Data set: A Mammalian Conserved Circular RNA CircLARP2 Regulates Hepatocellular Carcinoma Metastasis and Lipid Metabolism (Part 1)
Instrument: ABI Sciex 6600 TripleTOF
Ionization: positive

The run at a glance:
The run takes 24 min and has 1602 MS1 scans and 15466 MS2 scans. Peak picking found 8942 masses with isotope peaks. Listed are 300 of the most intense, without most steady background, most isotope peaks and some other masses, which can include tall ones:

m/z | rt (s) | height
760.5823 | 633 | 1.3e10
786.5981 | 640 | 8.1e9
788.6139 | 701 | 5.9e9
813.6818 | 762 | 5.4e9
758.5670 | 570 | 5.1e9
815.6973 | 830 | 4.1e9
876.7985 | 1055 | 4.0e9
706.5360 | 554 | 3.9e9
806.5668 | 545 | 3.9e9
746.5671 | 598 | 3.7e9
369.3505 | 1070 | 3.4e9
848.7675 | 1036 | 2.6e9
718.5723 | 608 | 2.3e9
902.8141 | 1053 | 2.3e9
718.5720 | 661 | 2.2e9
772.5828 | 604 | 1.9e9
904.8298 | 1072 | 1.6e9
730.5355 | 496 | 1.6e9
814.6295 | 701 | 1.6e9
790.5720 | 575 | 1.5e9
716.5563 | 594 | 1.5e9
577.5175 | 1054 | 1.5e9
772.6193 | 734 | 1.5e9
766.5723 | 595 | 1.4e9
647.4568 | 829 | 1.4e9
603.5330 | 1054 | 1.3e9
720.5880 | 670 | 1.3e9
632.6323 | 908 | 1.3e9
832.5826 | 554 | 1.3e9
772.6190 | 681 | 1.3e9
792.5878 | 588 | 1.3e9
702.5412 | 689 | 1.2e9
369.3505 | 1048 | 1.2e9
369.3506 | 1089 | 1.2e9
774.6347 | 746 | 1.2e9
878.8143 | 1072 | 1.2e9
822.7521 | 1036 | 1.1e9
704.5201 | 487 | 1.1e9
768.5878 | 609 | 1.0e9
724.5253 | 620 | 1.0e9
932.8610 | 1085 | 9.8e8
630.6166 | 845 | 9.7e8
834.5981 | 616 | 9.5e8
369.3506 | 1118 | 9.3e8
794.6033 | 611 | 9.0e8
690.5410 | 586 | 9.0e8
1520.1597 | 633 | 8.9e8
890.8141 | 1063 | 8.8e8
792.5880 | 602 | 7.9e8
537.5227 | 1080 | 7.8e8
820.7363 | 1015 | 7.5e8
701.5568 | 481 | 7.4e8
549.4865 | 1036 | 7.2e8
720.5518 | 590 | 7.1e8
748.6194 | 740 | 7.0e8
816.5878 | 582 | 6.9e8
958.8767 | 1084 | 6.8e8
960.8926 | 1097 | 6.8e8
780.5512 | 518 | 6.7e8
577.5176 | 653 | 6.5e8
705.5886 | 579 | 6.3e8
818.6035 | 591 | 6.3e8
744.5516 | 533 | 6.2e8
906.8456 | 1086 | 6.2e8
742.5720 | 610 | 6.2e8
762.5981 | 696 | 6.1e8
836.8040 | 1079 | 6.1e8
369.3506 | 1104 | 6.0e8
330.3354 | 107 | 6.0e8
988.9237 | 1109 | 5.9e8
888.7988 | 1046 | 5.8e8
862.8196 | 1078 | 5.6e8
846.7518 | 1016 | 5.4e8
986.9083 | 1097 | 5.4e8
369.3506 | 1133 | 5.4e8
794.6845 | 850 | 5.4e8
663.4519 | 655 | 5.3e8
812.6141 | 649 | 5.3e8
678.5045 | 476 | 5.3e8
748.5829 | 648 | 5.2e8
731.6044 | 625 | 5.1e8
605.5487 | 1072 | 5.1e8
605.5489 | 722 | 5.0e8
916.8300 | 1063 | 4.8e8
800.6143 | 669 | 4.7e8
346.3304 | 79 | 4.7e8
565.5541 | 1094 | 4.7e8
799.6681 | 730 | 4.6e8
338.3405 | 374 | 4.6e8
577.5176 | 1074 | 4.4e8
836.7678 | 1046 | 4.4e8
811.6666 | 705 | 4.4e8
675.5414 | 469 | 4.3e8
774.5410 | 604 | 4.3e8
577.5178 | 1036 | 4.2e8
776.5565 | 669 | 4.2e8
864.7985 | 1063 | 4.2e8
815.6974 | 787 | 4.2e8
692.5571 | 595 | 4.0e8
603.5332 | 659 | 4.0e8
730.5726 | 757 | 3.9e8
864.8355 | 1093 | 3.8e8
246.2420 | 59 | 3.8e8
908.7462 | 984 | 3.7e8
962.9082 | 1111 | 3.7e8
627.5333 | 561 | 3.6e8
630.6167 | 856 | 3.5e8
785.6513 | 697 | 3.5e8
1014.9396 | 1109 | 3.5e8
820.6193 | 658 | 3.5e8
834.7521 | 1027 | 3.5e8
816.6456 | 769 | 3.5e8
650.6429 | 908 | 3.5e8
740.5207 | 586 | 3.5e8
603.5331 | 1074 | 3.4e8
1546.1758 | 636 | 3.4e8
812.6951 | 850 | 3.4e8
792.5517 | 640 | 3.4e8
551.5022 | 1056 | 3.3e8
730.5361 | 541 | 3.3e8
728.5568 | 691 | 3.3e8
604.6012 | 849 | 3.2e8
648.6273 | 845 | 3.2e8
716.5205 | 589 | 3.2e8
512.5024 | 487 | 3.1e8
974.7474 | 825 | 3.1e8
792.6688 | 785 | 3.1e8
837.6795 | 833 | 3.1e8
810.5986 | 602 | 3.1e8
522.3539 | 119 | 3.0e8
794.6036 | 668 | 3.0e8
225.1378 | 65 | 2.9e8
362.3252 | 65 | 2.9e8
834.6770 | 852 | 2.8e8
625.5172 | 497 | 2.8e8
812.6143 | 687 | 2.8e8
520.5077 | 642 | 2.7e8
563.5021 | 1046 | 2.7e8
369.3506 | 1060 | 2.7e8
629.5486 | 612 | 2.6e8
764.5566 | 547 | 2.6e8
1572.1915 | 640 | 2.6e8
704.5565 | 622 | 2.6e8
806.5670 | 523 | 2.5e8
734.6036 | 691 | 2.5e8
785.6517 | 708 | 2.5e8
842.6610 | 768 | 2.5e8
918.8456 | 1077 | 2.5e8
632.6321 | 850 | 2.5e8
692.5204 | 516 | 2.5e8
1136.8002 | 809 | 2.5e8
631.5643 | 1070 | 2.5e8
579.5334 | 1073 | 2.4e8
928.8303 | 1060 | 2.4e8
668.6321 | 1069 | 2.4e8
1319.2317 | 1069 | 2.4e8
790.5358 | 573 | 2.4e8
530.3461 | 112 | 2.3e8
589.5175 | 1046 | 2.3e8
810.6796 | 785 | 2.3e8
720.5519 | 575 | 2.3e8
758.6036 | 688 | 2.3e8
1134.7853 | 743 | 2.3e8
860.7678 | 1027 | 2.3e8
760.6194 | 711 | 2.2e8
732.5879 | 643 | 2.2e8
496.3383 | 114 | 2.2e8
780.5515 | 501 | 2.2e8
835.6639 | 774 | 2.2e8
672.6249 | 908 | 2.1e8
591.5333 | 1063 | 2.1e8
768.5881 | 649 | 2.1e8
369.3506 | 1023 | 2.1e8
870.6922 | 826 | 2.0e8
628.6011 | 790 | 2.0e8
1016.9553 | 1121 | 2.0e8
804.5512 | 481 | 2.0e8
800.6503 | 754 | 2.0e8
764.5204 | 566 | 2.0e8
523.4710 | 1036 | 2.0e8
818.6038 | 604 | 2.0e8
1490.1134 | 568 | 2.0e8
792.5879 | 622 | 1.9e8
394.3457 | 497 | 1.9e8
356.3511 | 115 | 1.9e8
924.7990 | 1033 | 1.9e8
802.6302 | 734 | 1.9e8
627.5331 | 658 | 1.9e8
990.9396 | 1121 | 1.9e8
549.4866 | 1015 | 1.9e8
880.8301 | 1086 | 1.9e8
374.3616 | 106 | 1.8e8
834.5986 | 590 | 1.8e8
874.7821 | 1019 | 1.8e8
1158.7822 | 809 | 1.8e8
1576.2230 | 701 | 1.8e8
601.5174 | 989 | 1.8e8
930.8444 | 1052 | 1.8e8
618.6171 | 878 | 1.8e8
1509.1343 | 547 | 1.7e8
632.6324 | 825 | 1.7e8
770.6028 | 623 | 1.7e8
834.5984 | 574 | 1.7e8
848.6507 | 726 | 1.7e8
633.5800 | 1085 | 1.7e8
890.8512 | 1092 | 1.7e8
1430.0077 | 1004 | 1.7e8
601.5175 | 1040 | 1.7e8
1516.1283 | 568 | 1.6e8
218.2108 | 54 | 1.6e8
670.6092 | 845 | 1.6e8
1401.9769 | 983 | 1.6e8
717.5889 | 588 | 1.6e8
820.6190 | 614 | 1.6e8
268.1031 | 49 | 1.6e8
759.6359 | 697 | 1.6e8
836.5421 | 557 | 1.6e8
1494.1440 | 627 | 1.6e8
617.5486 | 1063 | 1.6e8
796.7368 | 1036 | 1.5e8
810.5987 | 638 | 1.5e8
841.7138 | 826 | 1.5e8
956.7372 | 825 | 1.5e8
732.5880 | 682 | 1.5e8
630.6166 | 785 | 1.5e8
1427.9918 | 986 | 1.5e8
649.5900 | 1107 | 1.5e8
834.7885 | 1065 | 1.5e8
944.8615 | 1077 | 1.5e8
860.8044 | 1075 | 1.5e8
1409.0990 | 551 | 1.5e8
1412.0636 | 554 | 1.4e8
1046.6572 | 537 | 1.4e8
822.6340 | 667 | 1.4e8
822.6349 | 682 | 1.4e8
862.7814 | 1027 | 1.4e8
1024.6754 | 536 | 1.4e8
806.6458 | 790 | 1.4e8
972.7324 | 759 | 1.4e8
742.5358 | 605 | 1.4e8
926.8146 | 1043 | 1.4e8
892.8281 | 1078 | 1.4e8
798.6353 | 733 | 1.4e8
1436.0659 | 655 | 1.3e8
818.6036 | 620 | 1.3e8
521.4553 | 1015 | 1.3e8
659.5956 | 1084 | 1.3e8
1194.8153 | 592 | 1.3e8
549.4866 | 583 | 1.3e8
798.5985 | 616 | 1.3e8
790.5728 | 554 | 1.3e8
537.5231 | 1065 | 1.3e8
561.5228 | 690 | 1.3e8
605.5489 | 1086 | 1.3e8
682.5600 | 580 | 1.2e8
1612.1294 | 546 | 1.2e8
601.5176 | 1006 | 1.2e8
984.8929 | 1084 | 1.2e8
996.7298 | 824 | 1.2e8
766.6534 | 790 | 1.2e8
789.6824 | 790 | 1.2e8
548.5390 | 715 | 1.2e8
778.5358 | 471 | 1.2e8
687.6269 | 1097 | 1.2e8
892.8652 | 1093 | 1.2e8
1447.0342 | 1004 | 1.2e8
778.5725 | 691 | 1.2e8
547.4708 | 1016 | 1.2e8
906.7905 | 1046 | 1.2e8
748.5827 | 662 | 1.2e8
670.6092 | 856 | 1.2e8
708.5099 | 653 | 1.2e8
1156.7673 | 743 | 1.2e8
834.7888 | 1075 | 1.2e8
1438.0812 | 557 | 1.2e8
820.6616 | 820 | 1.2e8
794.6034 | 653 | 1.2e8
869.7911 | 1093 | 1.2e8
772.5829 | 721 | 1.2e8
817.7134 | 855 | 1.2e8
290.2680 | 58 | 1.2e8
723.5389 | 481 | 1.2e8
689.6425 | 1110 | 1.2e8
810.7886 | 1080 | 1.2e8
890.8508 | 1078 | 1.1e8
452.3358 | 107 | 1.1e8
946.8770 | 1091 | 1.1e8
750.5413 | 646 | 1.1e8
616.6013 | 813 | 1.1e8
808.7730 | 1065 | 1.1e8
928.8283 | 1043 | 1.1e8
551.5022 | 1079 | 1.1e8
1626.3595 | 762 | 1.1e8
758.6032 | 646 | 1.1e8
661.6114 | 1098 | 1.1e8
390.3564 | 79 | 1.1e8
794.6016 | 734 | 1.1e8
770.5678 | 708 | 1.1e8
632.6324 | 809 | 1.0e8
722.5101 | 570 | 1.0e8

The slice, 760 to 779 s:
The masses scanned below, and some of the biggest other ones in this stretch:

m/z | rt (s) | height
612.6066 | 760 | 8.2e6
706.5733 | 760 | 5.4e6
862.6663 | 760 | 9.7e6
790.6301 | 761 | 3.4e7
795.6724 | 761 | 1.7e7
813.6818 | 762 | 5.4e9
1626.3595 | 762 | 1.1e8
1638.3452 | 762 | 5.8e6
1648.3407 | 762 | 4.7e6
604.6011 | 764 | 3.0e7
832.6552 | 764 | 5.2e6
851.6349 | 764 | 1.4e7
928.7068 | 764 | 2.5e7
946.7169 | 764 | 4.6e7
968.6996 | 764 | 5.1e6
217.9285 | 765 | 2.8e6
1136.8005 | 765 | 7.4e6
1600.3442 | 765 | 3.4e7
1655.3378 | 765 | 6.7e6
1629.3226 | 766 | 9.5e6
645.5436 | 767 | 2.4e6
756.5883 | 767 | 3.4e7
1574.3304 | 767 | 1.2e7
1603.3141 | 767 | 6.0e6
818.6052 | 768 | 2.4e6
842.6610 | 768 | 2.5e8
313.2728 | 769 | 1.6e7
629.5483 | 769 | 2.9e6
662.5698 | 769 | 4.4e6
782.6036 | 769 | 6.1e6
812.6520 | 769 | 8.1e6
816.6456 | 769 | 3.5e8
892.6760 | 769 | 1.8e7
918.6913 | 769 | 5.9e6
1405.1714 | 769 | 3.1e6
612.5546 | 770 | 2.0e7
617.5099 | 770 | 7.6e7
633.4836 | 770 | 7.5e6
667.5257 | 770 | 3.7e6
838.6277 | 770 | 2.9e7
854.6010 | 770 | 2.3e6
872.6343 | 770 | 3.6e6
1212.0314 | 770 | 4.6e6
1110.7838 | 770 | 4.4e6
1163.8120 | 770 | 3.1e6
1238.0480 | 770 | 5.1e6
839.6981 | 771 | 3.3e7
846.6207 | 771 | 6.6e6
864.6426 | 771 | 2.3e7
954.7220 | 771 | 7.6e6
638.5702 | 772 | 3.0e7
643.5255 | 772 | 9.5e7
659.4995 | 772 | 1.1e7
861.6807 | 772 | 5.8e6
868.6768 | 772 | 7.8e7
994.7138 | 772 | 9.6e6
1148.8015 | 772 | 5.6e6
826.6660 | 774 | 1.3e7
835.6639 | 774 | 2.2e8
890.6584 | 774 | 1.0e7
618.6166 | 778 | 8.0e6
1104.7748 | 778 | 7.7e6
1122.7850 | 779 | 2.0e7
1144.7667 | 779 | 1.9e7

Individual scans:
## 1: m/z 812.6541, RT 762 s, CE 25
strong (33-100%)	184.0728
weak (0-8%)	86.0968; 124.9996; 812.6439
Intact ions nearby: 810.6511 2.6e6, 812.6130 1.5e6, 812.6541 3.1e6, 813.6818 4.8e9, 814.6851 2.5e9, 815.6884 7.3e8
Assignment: Ion formula probably C47H91NO7P+.
Peaks:
- 86.0968 = C5H12N+
- 184.0728 = C5H15NO4P+
- 812.6439 = C47H91NO7P+ (precursor)

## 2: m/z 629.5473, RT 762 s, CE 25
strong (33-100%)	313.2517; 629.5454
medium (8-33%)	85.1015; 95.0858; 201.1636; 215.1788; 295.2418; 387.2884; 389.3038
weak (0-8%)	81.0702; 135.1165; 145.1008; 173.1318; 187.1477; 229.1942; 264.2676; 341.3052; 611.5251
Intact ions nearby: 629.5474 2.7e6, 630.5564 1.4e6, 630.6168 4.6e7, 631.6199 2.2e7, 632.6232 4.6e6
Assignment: Small ions: 145.1008 C11H13+, 135.1165 C10H15+, 95.0858 C7H11+, 85.1015 C6H13+, 81.0702 C6H9+. Formula candidates: C41H73O4+ 0.43.

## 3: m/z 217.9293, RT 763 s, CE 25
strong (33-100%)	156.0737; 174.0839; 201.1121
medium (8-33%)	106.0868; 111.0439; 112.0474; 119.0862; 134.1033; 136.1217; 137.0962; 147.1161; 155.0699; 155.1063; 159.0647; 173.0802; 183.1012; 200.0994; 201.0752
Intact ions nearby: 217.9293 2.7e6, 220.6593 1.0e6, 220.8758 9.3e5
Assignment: Not annotated.

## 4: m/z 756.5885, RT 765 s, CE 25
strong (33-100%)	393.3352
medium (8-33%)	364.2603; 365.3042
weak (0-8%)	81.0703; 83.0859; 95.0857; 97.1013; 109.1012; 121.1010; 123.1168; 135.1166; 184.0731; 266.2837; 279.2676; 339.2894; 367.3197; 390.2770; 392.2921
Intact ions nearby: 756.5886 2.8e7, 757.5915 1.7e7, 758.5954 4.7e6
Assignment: Composition C43H83NO7P+; not identified further.

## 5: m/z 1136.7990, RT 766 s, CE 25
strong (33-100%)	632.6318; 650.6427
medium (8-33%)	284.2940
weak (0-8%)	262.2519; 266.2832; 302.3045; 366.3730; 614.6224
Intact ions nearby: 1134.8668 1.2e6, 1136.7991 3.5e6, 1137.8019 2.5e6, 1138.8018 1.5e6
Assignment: Composition C60H114NO18+; not identified further.

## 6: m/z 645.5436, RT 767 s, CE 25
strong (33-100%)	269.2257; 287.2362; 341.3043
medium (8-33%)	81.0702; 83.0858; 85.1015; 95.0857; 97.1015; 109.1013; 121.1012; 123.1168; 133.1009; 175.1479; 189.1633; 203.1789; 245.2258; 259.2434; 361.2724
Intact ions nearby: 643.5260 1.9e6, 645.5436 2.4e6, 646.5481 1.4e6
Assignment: C41H73O5+; most likely C41H72O5 as [M+H]+. No structure assigned. Likely class: Glycerolipids.
Peaks:
- 81.0702 = C6H9+
- 83.0858 = C6H11+
- 85.1015 = C6H13+
- 95.0857 = C7H11+
- 97.1015 = C7H13+
- 109.1013 = C8H13+
- 121.1012 = C9H13+
- 123.1168 = C9H15+
- 133.1009 = C10H13+
- 175.1479 = C13H19+
- 189.1633 = C14H21+
- 203.1789 = C15H23+
- 245.2258 = C18H29+
- 269.2257 = C20H29+
- 287.2362 = C20H31O+
- 341.3043 = C21H41O3+

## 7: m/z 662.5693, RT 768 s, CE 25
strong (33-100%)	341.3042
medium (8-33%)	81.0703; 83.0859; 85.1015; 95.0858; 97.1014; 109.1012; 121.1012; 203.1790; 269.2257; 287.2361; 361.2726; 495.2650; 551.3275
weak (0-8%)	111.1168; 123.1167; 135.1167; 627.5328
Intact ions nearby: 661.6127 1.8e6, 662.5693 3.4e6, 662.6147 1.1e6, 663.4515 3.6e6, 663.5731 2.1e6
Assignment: The fragments point to diacylglycerol: DG 18:0_20:4, C41H72O5, [M+NH4]+.
Peaks:
- 81.0703 = C6H9+
- 83.0859 = C6H11+
- 85.1015 = C6H13+
- 95.0858 = C7H11+
- 97.1014 = C7H13+
- 109.1012 = C8H13+
- 111.1168 = C8H15+
- 121.1012 = C9H13+
- 123.1167 = C9H15+
- 135.1167 = C10H15+
- 203.1790 = C15H23+
- 269.2257 = C20H29+
- 341.3042 = C21H41O3+

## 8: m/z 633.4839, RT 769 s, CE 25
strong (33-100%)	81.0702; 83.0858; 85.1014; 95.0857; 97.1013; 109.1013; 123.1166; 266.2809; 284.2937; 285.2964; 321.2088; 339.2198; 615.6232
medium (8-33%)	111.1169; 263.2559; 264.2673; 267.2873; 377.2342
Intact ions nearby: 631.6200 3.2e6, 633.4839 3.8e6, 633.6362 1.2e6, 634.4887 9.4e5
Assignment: Composition C37H70KO5+; not identified further. Another ion of the same compound would help confirm this.

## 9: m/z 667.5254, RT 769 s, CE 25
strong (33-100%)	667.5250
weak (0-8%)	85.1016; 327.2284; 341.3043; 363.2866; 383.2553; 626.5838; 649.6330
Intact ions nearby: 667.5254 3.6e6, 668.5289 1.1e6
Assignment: Elutes with scan 7, and the two masses fit one molecule, C41H72O5, as [M+NH4]+ there and [M+Na]+ here. So this ion is probably C41H72NaO5+.
Peaks:
- 85.1016 = C6H13+
- 341.3043 = C21H41O3+
- 363.2866 = C21H40NaO3+
- 383.2553 = C23H36NaO3+
- 667.5250 = C41H72NaO5+ (precursor)

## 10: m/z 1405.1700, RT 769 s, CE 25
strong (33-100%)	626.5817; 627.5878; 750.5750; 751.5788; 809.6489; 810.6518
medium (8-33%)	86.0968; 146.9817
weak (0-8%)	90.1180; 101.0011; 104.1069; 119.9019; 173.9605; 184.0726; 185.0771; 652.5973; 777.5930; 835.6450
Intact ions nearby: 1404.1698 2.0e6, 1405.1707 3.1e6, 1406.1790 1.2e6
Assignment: Small ions: 104.1069 C5H14NO+, 86.0968 C5H12N+.

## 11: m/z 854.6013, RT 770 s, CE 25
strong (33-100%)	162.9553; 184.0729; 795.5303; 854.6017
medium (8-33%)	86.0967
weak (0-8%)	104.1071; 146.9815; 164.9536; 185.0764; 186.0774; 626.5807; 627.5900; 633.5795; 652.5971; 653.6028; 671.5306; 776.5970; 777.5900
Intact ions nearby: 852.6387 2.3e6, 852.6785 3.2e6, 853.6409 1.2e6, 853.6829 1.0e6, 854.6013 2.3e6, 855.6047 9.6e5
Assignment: Probably PC 38:1, C46H90NO8P, as [M+K]+. Another ion of the same compound would help confirm this.
Peaks:
- 86.0967 = C5H12N+
- 104.1071 = C5H14NO+
- 162.9553 = C2H5KO4P+
- 795.5303 = C43H81KO8P+ (C3H9N lost)
- 854.6017 = C46H90KNO8P+ (precursor)

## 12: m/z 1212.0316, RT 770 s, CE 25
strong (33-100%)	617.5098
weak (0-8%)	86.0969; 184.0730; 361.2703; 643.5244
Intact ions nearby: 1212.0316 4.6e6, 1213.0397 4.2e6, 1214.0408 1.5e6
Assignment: Appears at about the same time as scan 8, and together they fit one molecule, C37H70O5, as [M+K]+ there and [2M+Na]+ here. That would make the ion C74H140NaO10+.

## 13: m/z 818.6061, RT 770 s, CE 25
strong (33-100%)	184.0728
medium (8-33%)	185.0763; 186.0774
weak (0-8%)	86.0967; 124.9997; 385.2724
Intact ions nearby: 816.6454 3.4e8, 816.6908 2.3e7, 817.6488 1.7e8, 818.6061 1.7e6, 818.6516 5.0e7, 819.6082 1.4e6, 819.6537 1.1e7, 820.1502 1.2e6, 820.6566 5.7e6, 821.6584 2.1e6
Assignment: C48H85NO7P+; most likely C48H84NO7P as [M+H]+. No structure assigned. Likely class: Glycerophospholipids. The spectrum may be mixed.
Peaks:
- 184.0728 = C5H15NO4P+

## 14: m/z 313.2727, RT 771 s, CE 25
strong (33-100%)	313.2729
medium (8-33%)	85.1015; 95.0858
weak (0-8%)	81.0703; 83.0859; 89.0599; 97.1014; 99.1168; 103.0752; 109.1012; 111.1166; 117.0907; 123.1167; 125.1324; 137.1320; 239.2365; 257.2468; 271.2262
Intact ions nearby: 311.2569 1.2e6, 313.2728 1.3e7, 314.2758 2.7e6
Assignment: Composition C19H37O3+; not identified further. Likely class: Glycerolipids. May be an in-source fragment.
Peaks:
- 81.0703 = C6H9+
- 83.0859 = C6H11+
- 85.1015 = C6H13+
- 95.0858 = C7H11+
- 97.1014 = C7H13+
- 99.1168 = C7H15+
- 103.0752 = C5H11O2+
- 109.1012 = C8H13+
- 111.1166 = C8H15+
- 117.0907 = C6H13O2+ (C13H24O lost)
- 123.1167 = C9H15+ (C10H22O3 lost)
- 125.1324 = C9H17+ (C10H20O3 lost)
- 137.1320 = C10H17+ (C9H20O3 lost)
- 239.2365 = C16H31O+ (C3H6O2 lost)
- 257.2468 = C16H33O2+ (C3H4O lost)
- 271.2262 = C16H31O3+ (C3H6 lost)
- 313.2729 = C19H37O3+ (precursor)

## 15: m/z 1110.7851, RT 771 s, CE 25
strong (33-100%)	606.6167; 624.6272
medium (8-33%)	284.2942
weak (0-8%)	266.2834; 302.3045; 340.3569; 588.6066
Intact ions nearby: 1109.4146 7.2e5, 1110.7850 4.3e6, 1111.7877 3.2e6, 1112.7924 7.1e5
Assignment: Composition C58H112NO18+; not identified further. Some main peaks are unassigned, so the spectrum may be mixed.

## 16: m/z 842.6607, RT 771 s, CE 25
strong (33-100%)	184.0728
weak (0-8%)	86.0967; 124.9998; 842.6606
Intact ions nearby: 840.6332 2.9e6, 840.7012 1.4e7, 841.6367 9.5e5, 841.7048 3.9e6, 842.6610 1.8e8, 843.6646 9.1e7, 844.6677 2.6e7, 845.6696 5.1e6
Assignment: C48H93NO8P+; most likely C48H92NO8P as [M+H]+. No structure assigned. Likely class: Glycerophospholipids.
Peaks:
- 184.0728 = C5H15NO4P+
- 842.6606 = C48H93NO8P+ (precursor)

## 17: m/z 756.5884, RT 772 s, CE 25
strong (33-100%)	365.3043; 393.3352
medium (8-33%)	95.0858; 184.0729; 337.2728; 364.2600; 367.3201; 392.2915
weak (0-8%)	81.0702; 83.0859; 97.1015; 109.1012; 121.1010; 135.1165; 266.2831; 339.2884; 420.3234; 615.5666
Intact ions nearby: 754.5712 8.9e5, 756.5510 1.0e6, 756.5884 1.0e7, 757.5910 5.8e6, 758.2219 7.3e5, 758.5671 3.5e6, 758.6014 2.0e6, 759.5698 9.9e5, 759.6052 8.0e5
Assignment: Composition C43H83NO7P+; not identified further. Likely class: Glycerophospholipids.
Peaks:
- 81.0702 = C6H9+
- 83.0859 = C6H11+
- 95.0858 = C7H11+
- 97.1015 = C7H13+
- 109.1012 = C8H13+
- 184.0729 = C5H15NO4P+
- 337.2728 = C21H37O3+
- 339.2884 = C21H39O3+
- 364.2600 = C22H36O4+•
- 365.3043 = C23H41O3+
- 367.3201 = C23H43O3+
- 392.2915 = C20H43NO4P+
- 393.3352 = C25H45O3+
- 420.3234 = C22H47NO4P+

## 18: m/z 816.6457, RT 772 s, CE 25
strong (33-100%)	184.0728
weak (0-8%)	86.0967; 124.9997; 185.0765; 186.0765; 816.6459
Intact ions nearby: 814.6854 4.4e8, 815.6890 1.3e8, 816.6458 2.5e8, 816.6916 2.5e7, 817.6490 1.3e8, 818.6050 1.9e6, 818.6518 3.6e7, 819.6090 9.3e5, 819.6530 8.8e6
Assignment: Appears at about the same time as scan 11, and the two masses fit one molecule, C46H90NO8P, as [M+K]+ there and [M+H]+ here. PC 38:1, C46H90NO8P, [M+H]+; phosphatidylcholine by its class-specific fragments.
Peaks:
- 184.0728 = C5H15NO4P+
- 816.6459 = C46H91NO8P+ (precursor)

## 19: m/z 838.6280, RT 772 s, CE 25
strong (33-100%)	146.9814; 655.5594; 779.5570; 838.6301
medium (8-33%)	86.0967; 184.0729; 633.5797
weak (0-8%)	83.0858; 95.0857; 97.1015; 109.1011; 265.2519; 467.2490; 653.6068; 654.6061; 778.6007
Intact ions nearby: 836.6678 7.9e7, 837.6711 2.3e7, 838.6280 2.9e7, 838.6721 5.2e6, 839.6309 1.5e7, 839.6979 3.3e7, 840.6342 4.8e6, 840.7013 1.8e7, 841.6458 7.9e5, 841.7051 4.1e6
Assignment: Appears at about the same time as scan 11, and the two masses fit one molecule, C46H90NO8P, as [M+K]+ there and [M+Na]+ here. Lipid PC 38:1 (C46H90NO8P, [M+Na]+); chains and positions are not fixed. Another ion of the same compound would help confirm this.
Peaks:
- 86.0967 = C5H12N+
- 146.9814 = C2H5NaO4P+
- 633.5797 = C39H78NaO4+
- 653.6068 = C41H81O5+ (C5H9NNaO3P lost)
- 779.5570 = C43H81NaO8P+ (C3H9N lost)
- 838.6301 = C46H90NNaO8P+ (precursor)

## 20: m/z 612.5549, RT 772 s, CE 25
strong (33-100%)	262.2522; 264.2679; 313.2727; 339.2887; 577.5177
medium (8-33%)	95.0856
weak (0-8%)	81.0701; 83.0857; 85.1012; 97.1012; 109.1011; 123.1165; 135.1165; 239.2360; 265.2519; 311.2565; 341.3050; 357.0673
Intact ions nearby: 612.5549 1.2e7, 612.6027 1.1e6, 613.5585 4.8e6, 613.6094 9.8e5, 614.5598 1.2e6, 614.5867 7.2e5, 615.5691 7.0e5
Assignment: Elutes with scan 8, and the two masses fit one molecule, C37H70O5, as [M+K]+ there and [M+NH4]+ here. The ion is then C37H74NO5+.
Peaks:
- 81.0701 = C6H9+
- 83.0857 = C6H11+
- 85.1012 = C6H13+
- 95.0856 = C7H11+
- 97.1012 = C7H13+
- 109.1011 = C8H13+
- 262.2522 = C18H32N+
- 264.2679 = C18H34N+
- 265.2519 = C18H33O+
- 339.2887 = C21H39O3+
- 341.3050 = C21H41O3+
- 577.5177 = C37H69O4+ (H2O + NH3 lost)

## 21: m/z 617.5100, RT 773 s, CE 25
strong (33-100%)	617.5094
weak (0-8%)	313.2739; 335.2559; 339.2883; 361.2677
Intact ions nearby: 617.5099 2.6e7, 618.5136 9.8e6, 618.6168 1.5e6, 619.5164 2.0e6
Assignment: Elutes with scan 8, and the two masses fit one molecule, C37H70O5, as [M+K]+ there and [M+Na]+ here. That would make the ion C37H70NaO5+.

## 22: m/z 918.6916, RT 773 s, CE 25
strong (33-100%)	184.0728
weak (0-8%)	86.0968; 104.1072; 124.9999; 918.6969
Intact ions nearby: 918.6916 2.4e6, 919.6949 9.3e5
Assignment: C54H97NO8P+; most likely C54H96NO8P as [M+H]+. No structure assigned. Likely class: Glycerophospholipids.
Peaks:
- 86.0968 = C5H12N+
- 184.0728 = C5H15NO4P+
- 918.6969 = C54H97NO8P+ (precursor)

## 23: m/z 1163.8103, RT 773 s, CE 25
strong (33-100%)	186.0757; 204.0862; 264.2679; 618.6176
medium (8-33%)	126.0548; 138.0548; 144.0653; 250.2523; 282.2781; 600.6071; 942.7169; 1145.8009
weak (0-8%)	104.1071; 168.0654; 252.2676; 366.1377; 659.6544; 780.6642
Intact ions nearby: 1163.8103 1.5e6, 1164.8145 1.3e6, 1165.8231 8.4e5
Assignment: Tentatively GA2 d18:1/23:0, CCCCCCCCCCCCCC=CC(O)C(COC1OC(CO)C(OC2OC(CO)C(OC3OC(CO)C(O)C(O)C3NC(C)=O)C(O)C2O)C(O)C1O)NC(=O)CCCCCCCCCCCCCCCCCCCCCC or a related isomer (C61H114N2O18, [M+H]+). Likely class: Sphingolipids.
Chance of each structure for C61H114N2O18 [M+H]+:
- GA2 d18:1/23:0, CCCCCCCCCCCCCC=CC(O)C(COC1OC(CO)C(OC2OC(CO)C(OC3OC(CO)C(O)C(O)C3NC(C)=O)C(O)C2O)C(O)C1O)NC(=O)CCCCCCCCCCCCCCCCCCCCCC, p=36%
- not listed, p=64%
Peaks:
- 104.1071 = C5H14NO+
- 126.0548 = C6H8NO2+
- 138.0548 = C7H8NO2+
- 144.0653 = C6H10NO3+
- 168.0654 = C8H10NO3+
- 186.0757 = C8H12NO4+
- 204.0862 = C8H14NO5+
- 250.2523 = C17H32N+
- 264.2679 = C18H34N+
- 1145.8009 = C61H113N2O17+ (H2O lost)

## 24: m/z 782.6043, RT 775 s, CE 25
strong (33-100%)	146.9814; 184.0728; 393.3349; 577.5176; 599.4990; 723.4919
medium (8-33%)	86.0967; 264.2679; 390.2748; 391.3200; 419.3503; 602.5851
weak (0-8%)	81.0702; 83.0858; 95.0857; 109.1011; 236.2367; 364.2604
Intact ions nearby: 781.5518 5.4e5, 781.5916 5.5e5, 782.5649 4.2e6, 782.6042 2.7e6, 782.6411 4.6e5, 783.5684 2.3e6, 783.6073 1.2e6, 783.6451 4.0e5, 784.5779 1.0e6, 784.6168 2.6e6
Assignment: Ion formula probably C45H85NO7P+. The spectrum may be mixed.

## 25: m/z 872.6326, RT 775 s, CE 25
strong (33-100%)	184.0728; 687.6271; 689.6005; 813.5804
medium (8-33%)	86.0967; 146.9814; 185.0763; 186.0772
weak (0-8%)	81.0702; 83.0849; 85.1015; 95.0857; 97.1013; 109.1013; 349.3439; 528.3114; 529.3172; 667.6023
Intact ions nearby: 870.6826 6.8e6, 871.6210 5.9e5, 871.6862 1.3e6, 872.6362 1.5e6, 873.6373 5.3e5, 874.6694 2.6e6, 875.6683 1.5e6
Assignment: C48H91NO10P+; most likely C48H90NO10P as [M+H]+. No structure assigned. Likely class: Glycerophospholipids.
Peaks:
- 81.0702 = C6H9+
- 83.0849 = C6H11+
- 85.1015 = C6H13+
- 86.0967 = C5H12N+
- 95.0857 = C7H11+
- 97.1013 = C7H13+
- 109.1013 = C8H13+
- 184.0728 = C5H15NO4P+
- 667.6023 = C45H79O3+
- 687.6271 = C45H83O4+ (C3H8NO6P lost)
- 689.6005 = C44H82O3P+ (C4H9NO7 lost)

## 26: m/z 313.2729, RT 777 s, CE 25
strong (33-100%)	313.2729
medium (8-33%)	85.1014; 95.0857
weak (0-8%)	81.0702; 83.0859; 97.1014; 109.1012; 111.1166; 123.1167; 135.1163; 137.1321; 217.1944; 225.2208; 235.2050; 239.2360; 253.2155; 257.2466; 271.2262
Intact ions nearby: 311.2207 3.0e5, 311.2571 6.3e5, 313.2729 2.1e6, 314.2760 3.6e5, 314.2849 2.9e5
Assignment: Composition C19H37O3+; not identified further.
Peaks:
- 81.0702 = C6H9+
- 83.0859 = C6H11+
- 85.1014 = C6H13+
- 95.0857 = C7H11+
- 97.1014 = C7H13+
- 109.1012 = C8H13+
- 111.1166 = C8H15+
- 123.1167 = C9H15+ (C10H22O3 lost)
- 135.1163 = C10H15+
- 137.1321 = C10H17+ (C9H20O3 lost)
- 217.1944 = C16H25+
- 225.2208 = C15H29O+ (C4H8O2 lost)
- 235.2050 = C16H27O+
- 253.2155 = C16H29O2+ (C3H8O lost)
- 271.2262 = C16H31O3+ (C3H6 lost)
- 313.2729 = C19H37O3+ (precursor)

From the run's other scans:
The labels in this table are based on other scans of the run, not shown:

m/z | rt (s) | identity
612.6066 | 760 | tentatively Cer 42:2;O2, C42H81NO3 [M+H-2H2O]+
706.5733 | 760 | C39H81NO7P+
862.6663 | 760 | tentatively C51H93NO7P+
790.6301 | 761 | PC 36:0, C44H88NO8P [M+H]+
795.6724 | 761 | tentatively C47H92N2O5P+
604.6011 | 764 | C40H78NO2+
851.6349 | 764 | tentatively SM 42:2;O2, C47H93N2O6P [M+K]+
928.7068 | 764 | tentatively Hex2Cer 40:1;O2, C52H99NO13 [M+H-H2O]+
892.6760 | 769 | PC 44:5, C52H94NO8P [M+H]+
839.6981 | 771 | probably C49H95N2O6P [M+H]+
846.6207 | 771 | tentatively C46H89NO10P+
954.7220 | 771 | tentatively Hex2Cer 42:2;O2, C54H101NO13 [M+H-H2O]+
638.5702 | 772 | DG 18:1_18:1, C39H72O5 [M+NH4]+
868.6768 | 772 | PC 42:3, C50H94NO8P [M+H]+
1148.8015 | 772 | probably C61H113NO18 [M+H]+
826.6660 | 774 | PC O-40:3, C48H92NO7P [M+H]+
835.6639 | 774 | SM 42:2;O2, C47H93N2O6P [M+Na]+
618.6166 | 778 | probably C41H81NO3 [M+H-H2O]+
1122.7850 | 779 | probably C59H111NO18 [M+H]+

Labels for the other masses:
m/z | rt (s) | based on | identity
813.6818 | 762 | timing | probably [M+H]+ of the molecule that gives 851.6349 (tentatively SM 42:2;O2)
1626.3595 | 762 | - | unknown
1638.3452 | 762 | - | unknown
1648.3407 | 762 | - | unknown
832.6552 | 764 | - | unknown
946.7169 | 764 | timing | probably [M+H]+ of the molecule that gives 928.7068 (tentatively Hex2Cer 40:1;O2)
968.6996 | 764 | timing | probably [M+Na]+ of the molecule that gives 928.7068 (tentatively Hex2Cer 40:1;O2)
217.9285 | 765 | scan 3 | unknown
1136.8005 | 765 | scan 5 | probably C60H114NO18+
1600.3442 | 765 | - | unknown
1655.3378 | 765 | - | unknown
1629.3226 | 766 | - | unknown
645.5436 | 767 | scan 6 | probably C41H72O5 [M+H]+
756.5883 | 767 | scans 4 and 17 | probably C43H83NO7P+
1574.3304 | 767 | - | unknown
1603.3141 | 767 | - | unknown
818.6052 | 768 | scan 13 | probably C48H84NO7P [M+H]+ (the spectrum may be mixed)
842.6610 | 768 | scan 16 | probably C48H92NO8P [M+H]+
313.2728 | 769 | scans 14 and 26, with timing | C19H37O3+, probably an in-source fragment of the molecule that gives 617.5099 (C37H70O5)
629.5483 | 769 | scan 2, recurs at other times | unknown (perhaps background, or a peak's tail)
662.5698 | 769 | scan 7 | DG 18:0_20:4, C41H72O5 [M+NH4]+
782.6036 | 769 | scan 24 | tentatively C45H85NO7P+ (the spectrum may be mixed)
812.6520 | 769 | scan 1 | tentatively C47H91NO7P+
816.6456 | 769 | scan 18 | PC 38:1, C46H90NO8P [M+H]+
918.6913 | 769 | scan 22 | probably C54H96NO8P [M+H]+
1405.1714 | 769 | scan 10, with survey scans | probably an isotope peak of 1404.1692
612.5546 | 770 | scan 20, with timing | probably [M+NH4]+ of the molecule that gives 617.5099 (C37H70O5)
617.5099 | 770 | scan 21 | probably C37H70NaO5+, which with 612.5546, 633.4836, 1212.0314 and 313.2728 fits [M+Na]+ of C37H70O5
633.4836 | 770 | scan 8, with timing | probably [M+K]+ of the molecule that gives 617.5099 (C37H70O5)
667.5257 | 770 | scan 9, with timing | probably [M+Na]+ of the molecule that gives 662.5698 (DG 18:0_20:4)
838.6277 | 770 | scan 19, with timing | probably [M+Na]+ of the molecule that gives 816.6456 (PC 38:1)
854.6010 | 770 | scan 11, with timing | probably [M+K]+ of the molecule that gives 816.6456 (PC 38:1)
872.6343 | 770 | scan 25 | probably C48H90NO10P [M+H]+
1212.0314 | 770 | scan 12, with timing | probably [2M+Na]+ of the molecule that gives 617.5099 (C37H70O5)
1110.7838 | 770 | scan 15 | probably C58H112NO18+ (the spectrum may be mixed)
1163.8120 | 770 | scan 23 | tentatively GA2 d18:1/23:0 or an isomer, C61H114N2O18 [M+H]+
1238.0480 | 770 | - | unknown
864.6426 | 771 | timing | probably [M+Na]+ of the molecule that gives 842.6610 (C48H92NO8P)
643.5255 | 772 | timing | probably [M+Na]+ of the molecule that gives 638.5702 (DG 18:1_18:1)
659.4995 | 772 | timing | probably [M+K]+ of the molecule that gives 638.5702 (DG 18:1_18:1)
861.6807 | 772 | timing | probably [M+Na]+ of the molecule that gives 839.6981 (C49H95N2O6P)
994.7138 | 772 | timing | probably [M+Na]+ of the molecule that gives 954.7220 (tentatively Hex2Cer 42:2;O2)
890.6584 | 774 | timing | probably [M+Na]+ of the molecule that gives 868.6768 (PC 42:3)
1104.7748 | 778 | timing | probably [M+H-H2O]+ of the molecule that gives 1122.7850 (C59H111NO18)
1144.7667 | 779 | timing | probably [M+Na]+ of the molecule that gives 1122.7850 (C59H111NO18)

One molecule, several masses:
- At 764 s, 2 masses probably come from one molecule, tentatively SM 42:2;O2 (C47H93N2O6P): 851.6349 [M+K]+ and 813.6818 [M+H]+.
- At 764 s, 3 masses probably come from one molecule, tentatively Hex2Cer 40:1;O2 (C52H99NO13): 928.7068 [M+H-H2O]+, 946.7169 [M+H]+ and 968.6996 [M+Na]+.
- At 768 s, 2 masses probably come from one molecule, C48H92NO8P: 842.6610 [M+H]+ and 864.6426 [M+Na]+.
- At 769 s, 3 masses probably come from one molecule, PC 38:1 (C46H90NO8P): 816.6456 [M+H]+, 838.6277 [M+Na]+ and 854.6010 [M+K]+.
- At 769 s, 2 masses probably come from one molecule, DG 18:0_20:4 (C41H72O5): 662.5698 [M+NH4]+ and 667.5257 [M+Na]+.
- At 770 s, 5 masses probably come from one molecule, C37H70O5: 617.5099 [M+Na]+, 612.5546 [M+NH4]+, 633.4836 [M+K]+, 1212.0314 [2M+Na]+ and 313.2728 fragment.
- At 771 s, 2 masses probably come from one molecule, tentatively Hex2Cer 42:2;O2 (C54H101NO13): 954.7220 [M+H-H2O]+ and 994.7138 [M+Na]+.
- At 771 s, 2 masses probably come from one molecule, C49H95N2O6P: 839.6981 [M+H]+ and 861.6807 [M+Na]+.
- At 772 s, 2 masses probably come from one molecule, PC 42:3 (C50H94NO8P): 868.6768 [M+H]+ and 890.6584 [M+Na]+.
- At 772 s, 3 masses probably come from one molecule, DG 18:1_18:1 (C39H72O5): 638.5702 [M+NH4]+, 643.5255 [M+Na]+ and 659.4995 [M+K]+.
- At 779 s, 3 masses probably come from one molecule, C59H111NO18: 1122.7850 [M+H]+, 1144.7667 [M+Na]+ and 1104.7748 [M+H-H2O]+.